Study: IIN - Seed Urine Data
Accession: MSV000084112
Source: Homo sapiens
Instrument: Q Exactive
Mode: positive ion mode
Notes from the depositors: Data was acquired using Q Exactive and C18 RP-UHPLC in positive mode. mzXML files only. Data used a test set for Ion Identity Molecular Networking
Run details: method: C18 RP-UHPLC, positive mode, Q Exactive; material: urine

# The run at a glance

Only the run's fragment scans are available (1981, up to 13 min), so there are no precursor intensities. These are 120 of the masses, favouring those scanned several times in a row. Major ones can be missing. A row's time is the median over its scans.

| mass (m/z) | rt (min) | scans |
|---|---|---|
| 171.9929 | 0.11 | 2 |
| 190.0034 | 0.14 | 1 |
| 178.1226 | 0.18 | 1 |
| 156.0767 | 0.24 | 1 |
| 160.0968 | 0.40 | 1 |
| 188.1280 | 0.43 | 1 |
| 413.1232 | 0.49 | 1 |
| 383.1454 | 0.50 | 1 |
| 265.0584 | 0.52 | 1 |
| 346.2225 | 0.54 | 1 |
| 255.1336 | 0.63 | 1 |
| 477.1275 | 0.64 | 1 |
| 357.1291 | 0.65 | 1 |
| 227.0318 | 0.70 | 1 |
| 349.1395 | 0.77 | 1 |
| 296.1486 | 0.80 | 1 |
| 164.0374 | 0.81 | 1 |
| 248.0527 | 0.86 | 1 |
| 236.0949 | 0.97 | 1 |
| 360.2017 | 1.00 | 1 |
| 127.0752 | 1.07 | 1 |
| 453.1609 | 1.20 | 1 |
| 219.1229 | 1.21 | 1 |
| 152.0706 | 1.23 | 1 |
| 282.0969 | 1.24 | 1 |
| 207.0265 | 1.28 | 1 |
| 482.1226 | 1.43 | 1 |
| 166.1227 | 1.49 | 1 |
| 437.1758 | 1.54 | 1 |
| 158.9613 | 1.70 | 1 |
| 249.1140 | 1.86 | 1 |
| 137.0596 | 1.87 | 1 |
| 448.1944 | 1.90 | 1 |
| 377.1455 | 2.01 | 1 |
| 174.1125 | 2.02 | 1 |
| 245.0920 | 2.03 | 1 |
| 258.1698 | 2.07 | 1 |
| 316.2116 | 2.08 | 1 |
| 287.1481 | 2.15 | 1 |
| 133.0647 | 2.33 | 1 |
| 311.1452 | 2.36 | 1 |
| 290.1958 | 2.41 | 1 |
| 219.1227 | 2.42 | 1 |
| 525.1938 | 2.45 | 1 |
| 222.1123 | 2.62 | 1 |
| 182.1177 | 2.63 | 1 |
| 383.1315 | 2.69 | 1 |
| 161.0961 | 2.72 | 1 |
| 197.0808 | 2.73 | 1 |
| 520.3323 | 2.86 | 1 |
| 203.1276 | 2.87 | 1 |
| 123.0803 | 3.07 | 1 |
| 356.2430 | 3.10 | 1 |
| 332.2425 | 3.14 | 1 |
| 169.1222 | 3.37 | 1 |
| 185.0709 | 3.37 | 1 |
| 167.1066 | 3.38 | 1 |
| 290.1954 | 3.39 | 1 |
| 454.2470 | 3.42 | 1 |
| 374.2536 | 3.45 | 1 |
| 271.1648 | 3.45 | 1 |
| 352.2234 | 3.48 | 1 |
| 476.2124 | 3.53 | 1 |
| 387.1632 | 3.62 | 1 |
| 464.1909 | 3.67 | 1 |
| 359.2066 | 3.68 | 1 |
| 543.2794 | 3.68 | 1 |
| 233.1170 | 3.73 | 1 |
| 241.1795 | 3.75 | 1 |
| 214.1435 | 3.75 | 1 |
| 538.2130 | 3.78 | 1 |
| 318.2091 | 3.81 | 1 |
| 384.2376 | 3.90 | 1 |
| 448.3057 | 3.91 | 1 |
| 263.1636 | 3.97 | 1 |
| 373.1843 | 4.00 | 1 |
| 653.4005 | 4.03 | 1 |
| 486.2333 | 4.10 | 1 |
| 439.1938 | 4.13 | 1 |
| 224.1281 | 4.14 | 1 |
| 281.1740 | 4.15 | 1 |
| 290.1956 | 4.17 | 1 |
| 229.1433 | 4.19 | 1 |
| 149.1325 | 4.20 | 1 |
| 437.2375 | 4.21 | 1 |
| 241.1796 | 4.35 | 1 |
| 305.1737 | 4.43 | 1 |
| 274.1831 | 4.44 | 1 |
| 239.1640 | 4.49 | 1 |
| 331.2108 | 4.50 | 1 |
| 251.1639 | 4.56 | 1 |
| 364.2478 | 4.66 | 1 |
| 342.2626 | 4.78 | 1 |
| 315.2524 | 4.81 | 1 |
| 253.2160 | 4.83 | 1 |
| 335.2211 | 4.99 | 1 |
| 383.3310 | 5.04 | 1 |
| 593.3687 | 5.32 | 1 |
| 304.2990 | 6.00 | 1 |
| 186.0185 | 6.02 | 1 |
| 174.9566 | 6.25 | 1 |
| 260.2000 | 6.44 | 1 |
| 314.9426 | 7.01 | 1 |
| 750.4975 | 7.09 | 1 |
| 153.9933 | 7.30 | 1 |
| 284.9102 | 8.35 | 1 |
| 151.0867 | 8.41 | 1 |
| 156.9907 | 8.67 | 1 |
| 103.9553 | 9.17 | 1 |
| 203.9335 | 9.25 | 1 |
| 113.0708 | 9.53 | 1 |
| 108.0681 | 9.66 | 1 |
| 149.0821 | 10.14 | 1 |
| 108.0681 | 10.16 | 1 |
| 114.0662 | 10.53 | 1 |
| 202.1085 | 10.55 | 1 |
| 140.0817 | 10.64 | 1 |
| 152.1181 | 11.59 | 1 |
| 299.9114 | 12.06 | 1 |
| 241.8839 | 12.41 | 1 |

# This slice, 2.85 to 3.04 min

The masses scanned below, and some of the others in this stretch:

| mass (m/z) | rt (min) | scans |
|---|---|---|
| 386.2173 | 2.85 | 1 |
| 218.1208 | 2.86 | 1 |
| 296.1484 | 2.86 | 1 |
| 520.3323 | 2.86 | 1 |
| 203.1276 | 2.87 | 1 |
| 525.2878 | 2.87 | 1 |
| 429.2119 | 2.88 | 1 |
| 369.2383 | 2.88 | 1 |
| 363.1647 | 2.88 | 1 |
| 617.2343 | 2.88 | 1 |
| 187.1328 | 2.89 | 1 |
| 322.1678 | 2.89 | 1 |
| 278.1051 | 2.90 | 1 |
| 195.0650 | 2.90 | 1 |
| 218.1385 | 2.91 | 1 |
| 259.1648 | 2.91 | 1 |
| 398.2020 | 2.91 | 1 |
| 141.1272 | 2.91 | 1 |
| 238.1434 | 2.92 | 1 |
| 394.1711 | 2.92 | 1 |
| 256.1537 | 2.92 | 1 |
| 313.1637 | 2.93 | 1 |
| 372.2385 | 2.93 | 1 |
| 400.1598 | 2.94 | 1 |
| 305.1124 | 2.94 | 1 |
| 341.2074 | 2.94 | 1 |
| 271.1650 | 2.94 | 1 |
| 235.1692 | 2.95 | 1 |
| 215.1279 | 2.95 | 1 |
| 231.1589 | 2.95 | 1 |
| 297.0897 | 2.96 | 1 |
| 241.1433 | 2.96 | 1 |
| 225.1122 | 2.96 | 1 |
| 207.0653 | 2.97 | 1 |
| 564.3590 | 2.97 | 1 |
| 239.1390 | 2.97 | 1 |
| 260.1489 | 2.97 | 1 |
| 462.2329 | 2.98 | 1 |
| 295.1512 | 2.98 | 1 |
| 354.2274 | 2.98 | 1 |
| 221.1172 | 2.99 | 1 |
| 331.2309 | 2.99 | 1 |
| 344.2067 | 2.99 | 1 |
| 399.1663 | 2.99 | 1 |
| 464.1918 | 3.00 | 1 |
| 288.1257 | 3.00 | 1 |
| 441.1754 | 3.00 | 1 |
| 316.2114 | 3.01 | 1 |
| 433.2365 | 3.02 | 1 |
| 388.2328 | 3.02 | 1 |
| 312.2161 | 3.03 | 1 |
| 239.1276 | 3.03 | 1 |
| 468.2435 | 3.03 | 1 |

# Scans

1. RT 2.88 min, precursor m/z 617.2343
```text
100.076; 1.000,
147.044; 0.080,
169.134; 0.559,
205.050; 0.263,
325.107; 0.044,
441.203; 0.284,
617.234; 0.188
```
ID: Mass differences fit C6H8O6 to 441.203. Small ions: 169.134 C9H17N2O+, 100.076 C5H10NO+. Candidate ion formulas, none certain: C30H37N2O12+, score 0.31. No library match.

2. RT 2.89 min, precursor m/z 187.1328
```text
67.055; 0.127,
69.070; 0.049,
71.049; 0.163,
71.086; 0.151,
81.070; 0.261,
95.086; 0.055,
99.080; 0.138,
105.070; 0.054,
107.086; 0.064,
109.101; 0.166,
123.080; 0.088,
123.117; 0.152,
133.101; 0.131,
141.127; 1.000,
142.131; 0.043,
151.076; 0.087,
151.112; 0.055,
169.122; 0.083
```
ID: Level 3: related to the [M+H]+ ion of 3-hydroxy-8-undecenoic acid, CCC=CCCCCC(O)CC(=O)O, with -CH2 (-14.0157 Da). Likely C10H18O3, observed as [M+H]+. The link is tentative.
Assigned peaks:
67.055 C5H7+
69.070 C5H9+
71.049 C4H7O+
71.086 C5H11+
81.070 C6H9+
95.086 C7H11+ loss of C3H8O3
105.070 C8H9+
107.086 C8H11+
109.101 C8H13+ loss of C2H6O3
123.080 C8H11O+
123.117 C9H15+ loss of CH2O2 + H2O
133.101 C10H13+ loss of 3 H2O
141.127 C9H17O+ loss of CH2O2
151.112 C10H15O+ loss of 2 H2O
169.122 C10H17O2+ loss of H2O

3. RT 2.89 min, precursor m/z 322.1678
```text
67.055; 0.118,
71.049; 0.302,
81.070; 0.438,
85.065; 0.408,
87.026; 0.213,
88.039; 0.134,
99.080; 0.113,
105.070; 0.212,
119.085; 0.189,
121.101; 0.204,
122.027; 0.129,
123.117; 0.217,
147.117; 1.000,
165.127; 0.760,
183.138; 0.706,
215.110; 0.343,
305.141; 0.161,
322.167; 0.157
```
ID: Likely formula C14H27NO5S ([M+H]+, ion C14H28NO5S+). Class: Carboxylic acids and derivatives.
Assigned peaks:
67.055 C5H7+
71.049 C4H7O+
81.070 C6H9+
85.065 C5H9O+
87.026 C4H7S+
88.039 C3H6NO2+
99.080 C6H11O+
105.070 C8H9+
119.085 C9H11+
121.101 C9H13+
122.027 C3H8NO2S+
123.117 C9H15+
147.117 C11H15+
165.127 C11H17O+
183.138 C11H19O2+
215.110 C11H19O2S+
305.141 C14H25O5S+ loss of NH3
322.167 C14H28NO5S+ precursor

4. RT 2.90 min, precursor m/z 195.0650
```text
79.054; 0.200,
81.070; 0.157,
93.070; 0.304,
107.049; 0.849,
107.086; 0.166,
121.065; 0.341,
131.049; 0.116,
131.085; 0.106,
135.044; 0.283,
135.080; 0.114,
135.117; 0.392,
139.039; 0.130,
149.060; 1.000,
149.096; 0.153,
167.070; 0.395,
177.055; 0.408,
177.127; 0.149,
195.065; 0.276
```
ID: Composition C10H11O4+; not identified further.
Assigned peaks:
79.054 C6H7+
81.070 C6H9+
93.070 C7H9+
107.049 C7H7O+ loss of C3H4O3
107.086 C8H11+ loss of C2O4
121.065 C8H9O+ loss of C2H2O3
131.049 C9H7O+ loss of CH2O2 + H2O
135.044 C8H7O2+ loss of C2H4O2
139.039 C7H7O3+ loss of C3H4O
149.060 C9H9O2+ loss of CH2O2
167.070 C9H11O3+ loss of CO
177.055 C10H9O3+ loss of H2O
195.065 C10H11O4+ precursor

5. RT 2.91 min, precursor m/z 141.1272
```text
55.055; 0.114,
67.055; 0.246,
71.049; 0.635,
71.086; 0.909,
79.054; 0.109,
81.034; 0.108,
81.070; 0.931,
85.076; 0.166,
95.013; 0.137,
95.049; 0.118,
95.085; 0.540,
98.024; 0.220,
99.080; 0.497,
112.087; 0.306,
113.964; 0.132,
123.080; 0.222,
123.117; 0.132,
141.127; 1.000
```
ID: Composition C9H17O+; not identified further.
Assigned peaks:
55.055 C4H7+ loss of C5H10O
67.055 C5H7+ loss of C4H10O
71.049 C4H7O+ loss of C5H10
71.086 C5H11+ loss of C4H6O
79.054 C6H7+
81.070 C6H9+ loss of C3H8O
95.085 C7H11+ loss of C2H6O
99.080 C6H11O+ loss of C3H6
123.117 C9H15+ loss of H2O
141.127 C9H17O+ precursor

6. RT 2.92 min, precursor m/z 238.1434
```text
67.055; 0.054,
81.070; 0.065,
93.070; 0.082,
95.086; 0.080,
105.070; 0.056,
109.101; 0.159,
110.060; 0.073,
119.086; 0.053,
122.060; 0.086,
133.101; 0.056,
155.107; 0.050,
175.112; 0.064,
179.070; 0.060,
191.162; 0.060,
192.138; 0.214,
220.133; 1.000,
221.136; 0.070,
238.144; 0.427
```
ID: Composition C13H20NO3+; not identified further.
Assigned peaks:
67.055 C5H7+
81.070 C6H9+
93.070 C7H9+
95.086 C7H11+
105.070 C8H9+
109.101 C8H13+
110.060 C6H8NO+
119.086 C9H11+
122.060 C7H8NO+
133.101 C10H13+
155.107 C9H15O2+ loss of C4H5NO
175.112 C12H15O+ loss of CH5NO2
179.070 C10H11O3+ loss of C3H9N
192.138 C12H18NO+ loss of CH2O2
220.133 C13H18NO2+ loss of H2O
238.144 C13H20NO3+ precursor

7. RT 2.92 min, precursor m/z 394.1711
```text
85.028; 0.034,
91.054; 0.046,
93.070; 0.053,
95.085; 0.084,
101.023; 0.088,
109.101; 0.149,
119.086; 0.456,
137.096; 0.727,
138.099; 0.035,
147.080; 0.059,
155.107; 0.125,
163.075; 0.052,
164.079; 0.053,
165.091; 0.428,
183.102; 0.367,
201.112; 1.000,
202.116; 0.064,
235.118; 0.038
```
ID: Likely formula C16H24O10 ([M+NH4]+, ion C16H28NO10+).
Assigned peaks:
91.054 C7H7+
93.070 C7H9+
95.085 C7H11+
101.023 C4H5O3+
109.101 C8H13+
119.086 C9H11+
137.096 C9H13O+
147.080 C10H11O+
155.107 C9H15O2+
163.075 C10H11O2+
165.091 C10H13O2+
183.102 C10H15O3+
201.112 C10H17O4+

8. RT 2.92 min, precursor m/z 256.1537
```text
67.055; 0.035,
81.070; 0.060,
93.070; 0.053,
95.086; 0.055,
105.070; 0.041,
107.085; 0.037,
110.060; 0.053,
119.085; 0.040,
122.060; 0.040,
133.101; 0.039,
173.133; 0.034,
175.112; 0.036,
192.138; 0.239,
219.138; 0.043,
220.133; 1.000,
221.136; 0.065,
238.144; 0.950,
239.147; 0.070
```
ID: Likely formula C13H21NO4 ([M+H]+, ion C13H22NO4+).
Assigned peaks:
81.070 C6H9+
93.070 C7H9+
95.086 C7H11+
105.070 C8H9+
110.060 C6H8NO+
192.138 C12H18NO+ loss of CH2O2 + H2O
220.133 C13H18NO2+ loss of 2 H2O
238.144 C13H20NO3+ loss of H2O

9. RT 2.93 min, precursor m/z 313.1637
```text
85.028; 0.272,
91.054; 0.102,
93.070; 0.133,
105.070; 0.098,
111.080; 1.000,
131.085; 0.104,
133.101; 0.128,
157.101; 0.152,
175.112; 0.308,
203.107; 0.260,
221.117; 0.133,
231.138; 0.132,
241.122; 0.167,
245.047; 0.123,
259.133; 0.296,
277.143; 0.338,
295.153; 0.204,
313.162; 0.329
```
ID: Tentative composition C16H25O6+. A better scan would help confirm this.
Assigned peaks:
85.028 C4H5O2+
91.054 C7H7+
93.070 C7H9+
105.070 C8H9+
111.080 C7H11O+
131.085 C10H11+
133.101 C10H13+
157.101 C12H13+
175.112 C12H15O+
203.107 C13H15O2+
221.117 C13H17O3+ loss of C3H8O3
231.138 C15H19O2+
241.122 C16H17O2+
259.133 C16H19O3+ loss of 3 H2O
277.143 C16H21O4+ loss of 2 H2O
295.153 C16H23O5+ loss of H2O
313.162 C16H25O6+ precursor

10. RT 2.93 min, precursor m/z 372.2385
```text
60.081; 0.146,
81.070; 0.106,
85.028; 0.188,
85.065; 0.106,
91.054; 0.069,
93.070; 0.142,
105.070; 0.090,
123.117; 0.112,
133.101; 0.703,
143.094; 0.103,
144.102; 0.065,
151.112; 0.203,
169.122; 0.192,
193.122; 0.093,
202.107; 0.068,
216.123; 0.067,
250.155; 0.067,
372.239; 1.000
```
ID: Likely formula C19H33NO6 ([M+H]+, ion C19H34NO6+). A better scan would help confirm this.
Assigned peaks:
60.081 C3H10N+
81.070 C6H9+
85.028 C4H5O2+
85.065 C5H9O+
91.054 C7H7+
93.070 C7H9+
105.070 C8H9+
123.117 C9H15+
133.101 C10H13+
144.102 C7H14NO2+
151.112 C10H15O+
169.122 C10H17O2+
193.122 C12H17O2+
202.107 C9H16NO4+
216.123 C10H18NO4+
372.239 C19H34NO6+ precursor

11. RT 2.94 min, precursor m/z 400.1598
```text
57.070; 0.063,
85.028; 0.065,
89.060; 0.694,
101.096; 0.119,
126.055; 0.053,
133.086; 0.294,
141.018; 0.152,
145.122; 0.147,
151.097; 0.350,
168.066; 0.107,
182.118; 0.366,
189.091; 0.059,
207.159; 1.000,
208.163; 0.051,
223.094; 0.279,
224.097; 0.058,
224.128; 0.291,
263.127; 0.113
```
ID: Tentative composition C18H26NO9+.
Assigned peaks:
57.070 C4H9+
85.028 C4H5O2+
89.060 C4H9O2+
101.096 C6H13O+
126.055 C6H8NO2+
133.086 C6H13O3+
141.018 C6H5O4+
145.122 C8H17O2+
151.097 C6H15O4+
168.066 C8H10NO3+
182.118 C10H16NO2+
189.091 C12H13O2+
224.128 C12H18NO3+
263.127 C15H19O4+

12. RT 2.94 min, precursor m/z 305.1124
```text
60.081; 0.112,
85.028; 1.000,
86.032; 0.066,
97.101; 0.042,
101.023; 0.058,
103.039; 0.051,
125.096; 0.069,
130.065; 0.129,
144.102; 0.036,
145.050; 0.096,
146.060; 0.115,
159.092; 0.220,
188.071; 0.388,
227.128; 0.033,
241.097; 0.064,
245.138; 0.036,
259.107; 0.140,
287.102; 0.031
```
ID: Formula C15H16N2O5 ([M+H]+), rings plus double bonds: 9. No structure assigned.
Assigned peaks:
60.081 C3H10N+
85.028 C4H5O2+
97.101 C7H13+
101.023 C4H5O3+
103.039 C4H7O3+
125.096 C8H13O+
130.065 C9H8N+
145.050 C6H9O4+
146.060 C9H8NO+
159.092 C10H11N2+
188.071 C11H10NO2+
241.097 C14H13N2O2+ loss of CH2O2 + H2O
259.107 C14H15N2O3+ loss of CH2O2

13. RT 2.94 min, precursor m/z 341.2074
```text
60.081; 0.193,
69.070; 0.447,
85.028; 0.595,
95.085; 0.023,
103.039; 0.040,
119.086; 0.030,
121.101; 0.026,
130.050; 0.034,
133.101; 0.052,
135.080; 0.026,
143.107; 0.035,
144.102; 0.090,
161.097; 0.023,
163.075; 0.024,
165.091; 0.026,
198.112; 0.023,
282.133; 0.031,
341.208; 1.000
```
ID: Tentative composition C17H29N2O5+. A better scan would help confirm this.
Assigned peaks:
60.081 C3H10N+
69.070 C5H9+
85.028 C4H5O2+
103.039 C4H7O3+
119.086 C9H11+
121.101 C9H13+
130.050 C5H8NO3+
133.101 C10H13+
135.080 C9H11O+
143.107 C8H15O2+
144.102 C7H14NO2+
163.075 C10H11O2+
165.091 C10H13O2+
282.133 C14H20NO5+ loss of C3H9N
341.208 C17H29N2O5+ precursor

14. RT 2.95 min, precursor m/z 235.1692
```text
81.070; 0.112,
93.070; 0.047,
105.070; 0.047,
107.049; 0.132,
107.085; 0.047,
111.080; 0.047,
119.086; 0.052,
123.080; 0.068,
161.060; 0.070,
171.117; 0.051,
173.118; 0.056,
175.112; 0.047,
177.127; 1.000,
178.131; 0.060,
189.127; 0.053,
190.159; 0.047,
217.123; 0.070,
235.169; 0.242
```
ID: Composition C15H23O2+; not identified further.
Assigned peaks:
81.070 C6H9+
93.070 C7H9+
105.070 C8H9+
107.049 C7H7O+
107.085 C8H11+
111.080 C7H11O+
119.086 C9H11+
123.080 C8H11O+
171.117 C13H15+
175.112 C12H15O+ loss of C3H8O
177.127 C12H17O+ loss of C3H6O
189.127 C13H17O+ loss of C2H6O
235.169 C15H23O2+ precursor

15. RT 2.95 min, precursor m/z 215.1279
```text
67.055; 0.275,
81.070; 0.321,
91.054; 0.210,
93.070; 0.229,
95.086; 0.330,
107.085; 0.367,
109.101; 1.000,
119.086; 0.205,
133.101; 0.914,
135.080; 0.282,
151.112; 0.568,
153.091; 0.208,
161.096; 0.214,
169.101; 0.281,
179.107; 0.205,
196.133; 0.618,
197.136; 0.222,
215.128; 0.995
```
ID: Mass differences fit 2 H2O to 179.107, 3 H2O to 161.096, CH2O2 + H2O to 151.112. Small ions: 153.091 C9H13O2+, 151.112 C10H15O+, 109.101 C8H13+, 107.085 C8H11+, 95.086 C7H11+, 93.070 C7H9+, 81.070 C6H9+, 67.055 C5H7+. No confident formula. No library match.

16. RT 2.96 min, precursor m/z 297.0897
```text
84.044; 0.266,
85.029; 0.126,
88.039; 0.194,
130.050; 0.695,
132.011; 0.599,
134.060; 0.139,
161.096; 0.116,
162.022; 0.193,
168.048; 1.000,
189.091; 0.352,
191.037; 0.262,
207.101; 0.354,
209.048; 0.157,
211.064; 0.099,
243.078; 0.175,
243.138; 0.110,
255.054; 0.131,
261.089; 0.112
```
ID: Mass differences fit C5H7NO3 to 168.048. Small ions: 130.050 C5H8NO3+, 88.039 C3H6NO2+, 85.029 C4H5O2+, 84.044 C4H6NO+. Commonly read as 84.044 (glutamate or glutamine fragment), though other structures fit. Candidate ion formulas, none certain: C13H17N2O4S+, score 0.16. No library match.

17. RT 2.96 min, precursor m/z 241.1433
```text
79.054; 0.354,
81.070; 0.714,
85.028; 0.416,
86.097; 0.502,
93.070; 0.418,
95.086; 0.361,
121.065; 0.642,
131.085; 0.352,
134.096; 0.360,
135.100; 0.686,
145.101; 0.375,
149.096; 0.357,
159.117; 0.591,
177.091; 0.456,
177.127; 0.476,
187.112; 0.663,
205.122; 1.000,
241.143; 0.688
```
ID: Mass differences fit 2 H2O to 205.122, 3 H2O to 187.112, CH2O2 + H2O to 177.127, C6H10O4 to 95.086. Small ions: 149.096 C10H13O+, 134.096 C9H12N+, 121.065 C8H9O+, 95.086 C7H11+, 93.070 C7H9+, 86.097 C5H12N+, 85.028 C4H5O2+, 81.070 C6H9+, 79.054 C6H7+. Commonly read as 86.097 (leucine or isoleucine immonium), though other structures fit. No confident formula. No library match.

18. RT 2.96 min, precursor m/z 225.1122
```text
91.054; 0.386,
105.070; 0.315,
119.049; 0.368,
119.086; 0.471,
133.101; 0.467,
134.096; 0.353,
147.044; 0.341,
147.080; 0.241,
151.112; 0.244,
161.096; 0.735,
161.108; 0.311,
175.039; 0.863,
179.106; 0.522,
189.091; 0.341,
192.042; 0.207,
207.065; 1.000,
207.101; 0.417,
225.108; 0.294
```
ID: Composition C12H17O4+; not identified further.
Assigned peaks:
91.054 C7H7+
105.070 C8H9+
119.049 C8H7O+
119.086 C9H11+
133.101 C10H13+ loss of C2H4O4
147.044 C9H7O2+
147.080 C10H11O+ loss of C2H6O3
151.112 C10H15O+ loss of C2H2O3
161.096 C11H13O+ loss of CH2O2 + H2O
179.106 C11H15O2+ loss of CH2O2
189.091 C12H13O2+ loss of 2 H2O
207.101 C12H15O3+ loss of H2O

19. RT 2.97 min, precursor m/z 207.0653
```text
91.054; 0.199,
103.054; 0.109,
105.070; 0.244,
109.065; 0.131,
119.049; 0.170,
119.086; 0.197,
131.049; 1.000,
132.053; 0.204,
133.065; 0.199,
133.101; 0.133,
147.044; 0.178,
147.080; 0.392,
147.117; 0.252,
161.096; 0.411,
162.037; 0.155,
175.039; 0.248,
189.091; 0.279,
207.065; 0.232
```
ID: Composition C11H11O4+; not identified further.
Assigned peaks:
91.054 C7H7+
103.054 C8H7+
105.070 C8H9+
109.065 C7H9O+ loss of C4H2O3
119.049 C8H7O+ loss of C3H4O3
119.086 C9H11+ loss of C2O4
131.049 C9H7O+ loss of C2H4O3
133.065 C9H9O+ loss of C2H2O3
147.044 C9H7O2+ loss of C2H4O2
175.039 C10H7O3+ loss of CH4O
207.065 C11H11O4+ precursor

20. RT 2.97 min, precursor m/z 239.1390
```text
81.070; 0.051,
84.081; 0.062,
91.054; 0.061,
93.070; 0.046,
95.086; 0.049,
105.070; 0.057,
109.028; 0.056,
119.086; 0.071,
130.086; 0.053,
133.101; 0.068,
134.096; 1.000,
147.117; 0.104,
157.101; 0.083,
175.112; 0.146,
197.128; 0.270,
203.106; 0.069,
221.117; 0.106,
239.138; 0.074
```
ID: Tentative composition C12H19N2O3+.
Assigned peaks:
81.070 C6H9+
84.081 C5H10N+
91.054 C7H7+
93.070 C7H9+
95.086 C7H11+
105.070 C8H9+
109.028 C6H5O2+
119.086 C9H11+
130.086 C6H12NO2+
133.101 C10H13+
134.096 C9H12N+
147.117 C11H15+ loss of CH4N2O3
197.128 C10H17N2O2+ loss of C2H2O
239.138 C12H19N2O3+ precursor

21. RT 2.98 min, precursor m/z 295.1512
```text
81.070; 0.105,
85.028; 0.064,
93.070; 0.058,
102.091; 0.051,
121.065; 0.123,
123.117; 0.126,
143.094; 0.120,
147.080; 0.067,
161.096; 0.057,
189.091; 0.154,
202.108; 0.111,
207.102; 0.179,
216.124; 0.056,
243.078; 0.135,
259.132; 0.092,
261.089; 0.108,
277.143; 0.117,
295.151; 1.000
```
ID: Tentative composition C11H23N2O7+. The call may need more than this one scan.
Assigned peaks:
81.070 C6H9+
85.028 C4H5O2+
93.070 C7H9+
102.091 C5H12NO+
121.065 C8H9O+
123.117 C9H15+
147.080 C10H11O+
202.108 C9H16NO4+ loss of C2H7NO3
216.124 C10H18NO4+ loss of CH5NO3
295.151 C11H23N2O7+ precursor

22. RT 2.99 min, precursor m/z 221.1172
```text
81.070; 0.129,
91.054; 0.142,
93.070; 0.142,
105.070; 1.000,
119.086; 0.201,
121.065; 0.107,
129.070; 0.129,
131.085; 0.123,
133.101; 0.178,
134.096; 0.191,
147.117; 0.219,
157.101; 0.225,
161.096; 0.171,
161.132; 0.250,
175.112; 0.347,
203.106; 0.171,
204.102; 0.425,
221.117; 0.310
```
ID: Composition C13H17O3+; not identified further.
Assigned peaks:
81.070 C6H9+
91.054 C7H7+
93.070 C7H9+
105.070 C8H9+
119.086 C9H11+
121.065 C8H9O+
129.070 C10H9+ loss of C3H8O3
131.085 C10H11+ loss of C3H6O3
133.101 C10H13+ loss of C3H4O3
147.117 C11H15+ loss of C2H2O3
157.101 C12H13+ loss of CH2O2 + H2O
161.096 C11H13O+ loss of C2H4O2
175.112 C12H15O+ loss of CH2O2
203.106 C13H15O2+ loss of H2O
221.117 C13H17O3+ precursor

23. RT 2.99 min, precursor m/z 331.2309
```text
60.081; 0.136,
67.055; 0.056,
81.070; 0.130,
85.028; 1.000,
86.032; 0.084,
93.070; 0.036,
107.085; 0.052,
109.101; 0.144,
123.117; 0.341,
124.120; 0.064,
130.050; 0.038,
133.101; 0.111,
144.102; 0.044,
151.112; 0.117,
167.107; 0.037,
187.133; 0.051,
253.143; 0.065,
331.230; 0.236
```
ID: Tentatively the lipid CAR 10:1;O (C17H31NO5, [M+H]+). The selected precursor is its M+1 isotope peak.

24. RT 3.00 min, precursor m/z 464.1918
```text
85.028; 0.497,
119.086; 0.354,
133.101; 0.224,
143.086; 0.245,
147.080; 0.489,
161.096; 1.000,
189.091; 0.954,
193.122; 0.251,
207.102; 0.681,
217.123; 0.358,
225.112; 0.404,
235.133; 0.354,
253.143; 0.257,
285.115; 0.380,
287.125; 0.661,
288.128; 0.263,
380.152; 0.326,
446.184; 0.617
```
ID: Small ions: 143.086 C11H11+, 133.101 C10H13+, 119.086 C9H11+, 85.028 C4H5O2+. Candidate ion formulas, none certain: C18H37NNaO7P2+, score 0.10. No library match.

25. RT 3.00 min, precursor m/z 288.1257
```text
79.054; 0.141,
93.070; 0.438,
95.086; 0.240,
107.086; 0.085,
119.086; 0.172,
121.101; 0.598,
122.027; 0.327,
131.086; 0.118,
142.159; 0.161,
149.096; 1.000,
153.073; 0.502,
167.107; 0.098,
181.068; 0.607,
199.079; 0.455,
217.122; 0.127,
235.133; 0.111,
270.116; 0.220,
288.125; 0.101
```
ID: Composition C13H22NO4S+; not identified further.
Assigned peaks:
79.054 C6H7+
93.070 C7H9+
95.086 C7H11+
107.086 C8H11+
119.086 C9H11+
121.101 C9H13+
122.027 C3H8NO2S+
131.086 C10H11+
142.159 C9H20N+
149.096 C10H13O+
153.073 C9H13S+
167.107 C10H15O2+
181.068 C10H13OS+
199.079 C10H15O2S+ loss of C3H7NO2
270.116 C13H20NO3S+ loss of H2O
288.125 C13H22NO4S+ precursor

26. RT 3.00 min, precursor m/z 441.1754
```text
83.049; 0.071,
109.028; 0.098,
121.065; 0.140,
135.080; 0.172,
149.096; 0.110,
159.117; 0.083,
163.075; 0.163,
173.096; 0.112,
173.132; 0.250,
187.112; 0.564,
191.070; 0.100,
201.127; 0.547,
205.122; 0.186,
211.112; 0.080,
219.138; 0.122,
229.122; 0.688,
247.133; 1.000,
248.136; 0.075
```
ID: Likely formula C21H28O10 ([M+H]+, ion C21H29O10+).
Assigned peaks:
83.049 C5H7O+
109.028 C6H5O2+
121.065 C8H9O+
135.080 C9H11O+
149.096 C10H13O+
159.117 C12H15+
163.075 C10H11O2+
173.096 C12H13O+
173.132 C13H17+
187.112 C13H15O+
191.070 C11H11O3+
201.127 C14H17O+
205.122 C13H17O2+
211.112 C15H15O+
219.138 C14H19O2+
229.122 C15H17O2+
247.133 C15H19O3+

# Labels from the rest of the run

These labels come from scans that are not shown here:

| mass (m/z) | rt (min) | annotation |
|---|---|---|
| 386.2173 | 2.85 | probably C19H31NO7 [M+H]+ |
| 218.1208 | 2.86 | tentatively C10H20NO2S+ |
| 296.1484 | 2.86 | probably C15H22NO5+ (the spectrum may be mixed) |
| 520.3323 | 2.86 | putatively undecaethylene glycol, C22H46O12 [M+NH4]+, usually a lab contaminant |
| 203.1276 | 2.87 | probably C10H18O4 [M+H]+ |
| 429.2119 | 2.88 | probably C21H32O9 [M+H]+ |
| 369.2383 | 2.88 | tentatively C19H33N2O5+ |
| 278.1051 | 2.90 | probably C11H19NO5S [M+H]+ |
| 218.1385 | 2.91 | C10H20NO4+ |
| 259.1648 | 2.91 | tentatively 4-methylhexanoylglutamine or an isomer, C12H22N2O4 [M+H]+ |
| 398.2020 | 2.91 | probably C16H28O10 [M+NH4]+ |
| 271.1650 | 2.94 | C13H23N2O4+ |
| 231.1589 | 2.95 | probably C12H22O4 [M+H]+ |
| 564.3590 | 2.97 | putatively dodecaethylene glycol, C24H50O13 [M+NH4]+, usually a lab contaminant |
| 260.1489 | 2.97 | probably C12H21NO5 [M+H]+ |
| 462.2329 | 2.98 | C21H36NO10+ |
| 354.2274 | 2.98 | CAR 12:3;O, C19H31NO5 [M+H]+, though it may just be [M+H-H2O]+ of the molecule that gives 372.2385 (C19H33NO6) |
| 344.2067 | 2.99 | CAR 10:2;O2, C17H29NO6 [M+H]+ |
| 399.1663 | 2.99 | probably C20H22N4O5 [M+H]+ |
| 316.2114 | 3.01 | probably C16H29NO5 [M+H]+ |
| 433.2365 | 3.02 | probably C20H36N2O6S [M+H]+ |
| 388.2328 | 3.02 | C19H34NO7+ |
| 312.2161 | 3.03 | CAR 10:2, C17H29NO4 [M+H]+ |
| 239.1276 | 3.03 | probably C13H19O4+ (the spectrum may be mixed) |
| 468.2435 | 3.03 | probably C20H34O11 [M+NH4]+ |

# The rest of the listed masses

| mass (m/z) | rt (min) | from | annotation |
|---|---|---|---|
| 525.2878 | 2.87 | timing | probably [M+Na]+ of the molecule that gives 520.3323 (putatively undecaethylene glycol), usually a lab contaminant |
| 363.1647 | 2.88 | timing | probably [M+H-H2O]+ of the molecule that gives 398.2020 (C16H28O10) |
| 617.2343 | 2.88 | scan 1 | no label |
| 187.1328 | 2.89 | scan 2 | probably C10H18O3 [M+H]+ |
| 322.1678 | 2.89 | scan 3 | probably C14H27NO5S [M+H]+ |
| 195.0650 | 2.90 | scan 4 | C10H11O4+ |
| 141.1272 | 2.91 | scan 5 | C9H17O+ |
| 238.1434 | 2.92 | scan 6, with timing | probably [M+H-H2O]+ of the molecule that gives 256.1537 (C13H21NO4) |
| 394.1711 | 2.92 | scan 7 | probably C16H24O10 [M+NH4]+ |
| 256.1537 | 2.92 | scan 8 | probably C13H21NO4 [M+H]+ |
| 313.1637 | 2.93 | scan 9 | tentatively C16H25O6+ |
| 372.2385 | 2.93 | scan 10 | probably C19H33NO6 [M+H]+ |
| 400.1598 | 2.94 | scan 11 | tentatively C18H26NO9+ |
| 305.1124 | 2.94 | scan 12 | probably C15H16N2O5 [M+H]+ |
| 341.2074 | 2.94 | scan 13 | tentatively C17H29N2O5+ |
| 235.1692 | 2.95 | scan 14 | C15H23O2+ |
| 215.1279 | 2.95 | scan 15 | no label |
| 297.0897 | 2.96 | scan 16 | no label |
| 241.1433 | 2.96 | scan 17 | no label |
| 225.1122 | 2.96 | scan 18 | C12H17O4+ |
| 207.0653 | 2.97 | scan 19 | C11H11O4+ |
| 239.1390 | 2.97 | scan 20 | tentatively C12H19N2O3+ |
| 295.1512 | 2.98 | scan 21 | tentatively C11H23N2O7+ |
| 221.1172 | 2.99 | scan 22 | C13H17O3+ |
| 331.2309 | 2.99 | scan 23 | perhaps an isotope peak of C17H32NO5+ |
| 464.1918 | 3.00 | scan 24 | no label |
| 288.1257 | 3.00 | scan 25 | C13H22NO4S+ |
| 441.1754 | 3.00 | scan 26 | probably C21H28O10 [M+H]+ |

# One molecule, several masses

- At 2.86 min, 2 masses probably come from one molecule, putatively undecaethylene glycol (C22H46O12), usually a lab contaminant: 520.3323 [M+NH4]+ and 525.2878 [M+Na]+.
- At 2.91 min, 2 masses probably come from one molecule, C16H28O10: 398.2020 [M+NH4]+ and 363.1647 [M+H-H2O]+.
- At 2.92 min, 2 masses probably come from one molecule, C13H21NO4: 256.1537 [M+H]+ and 238.1434 [M+H-H2O]+.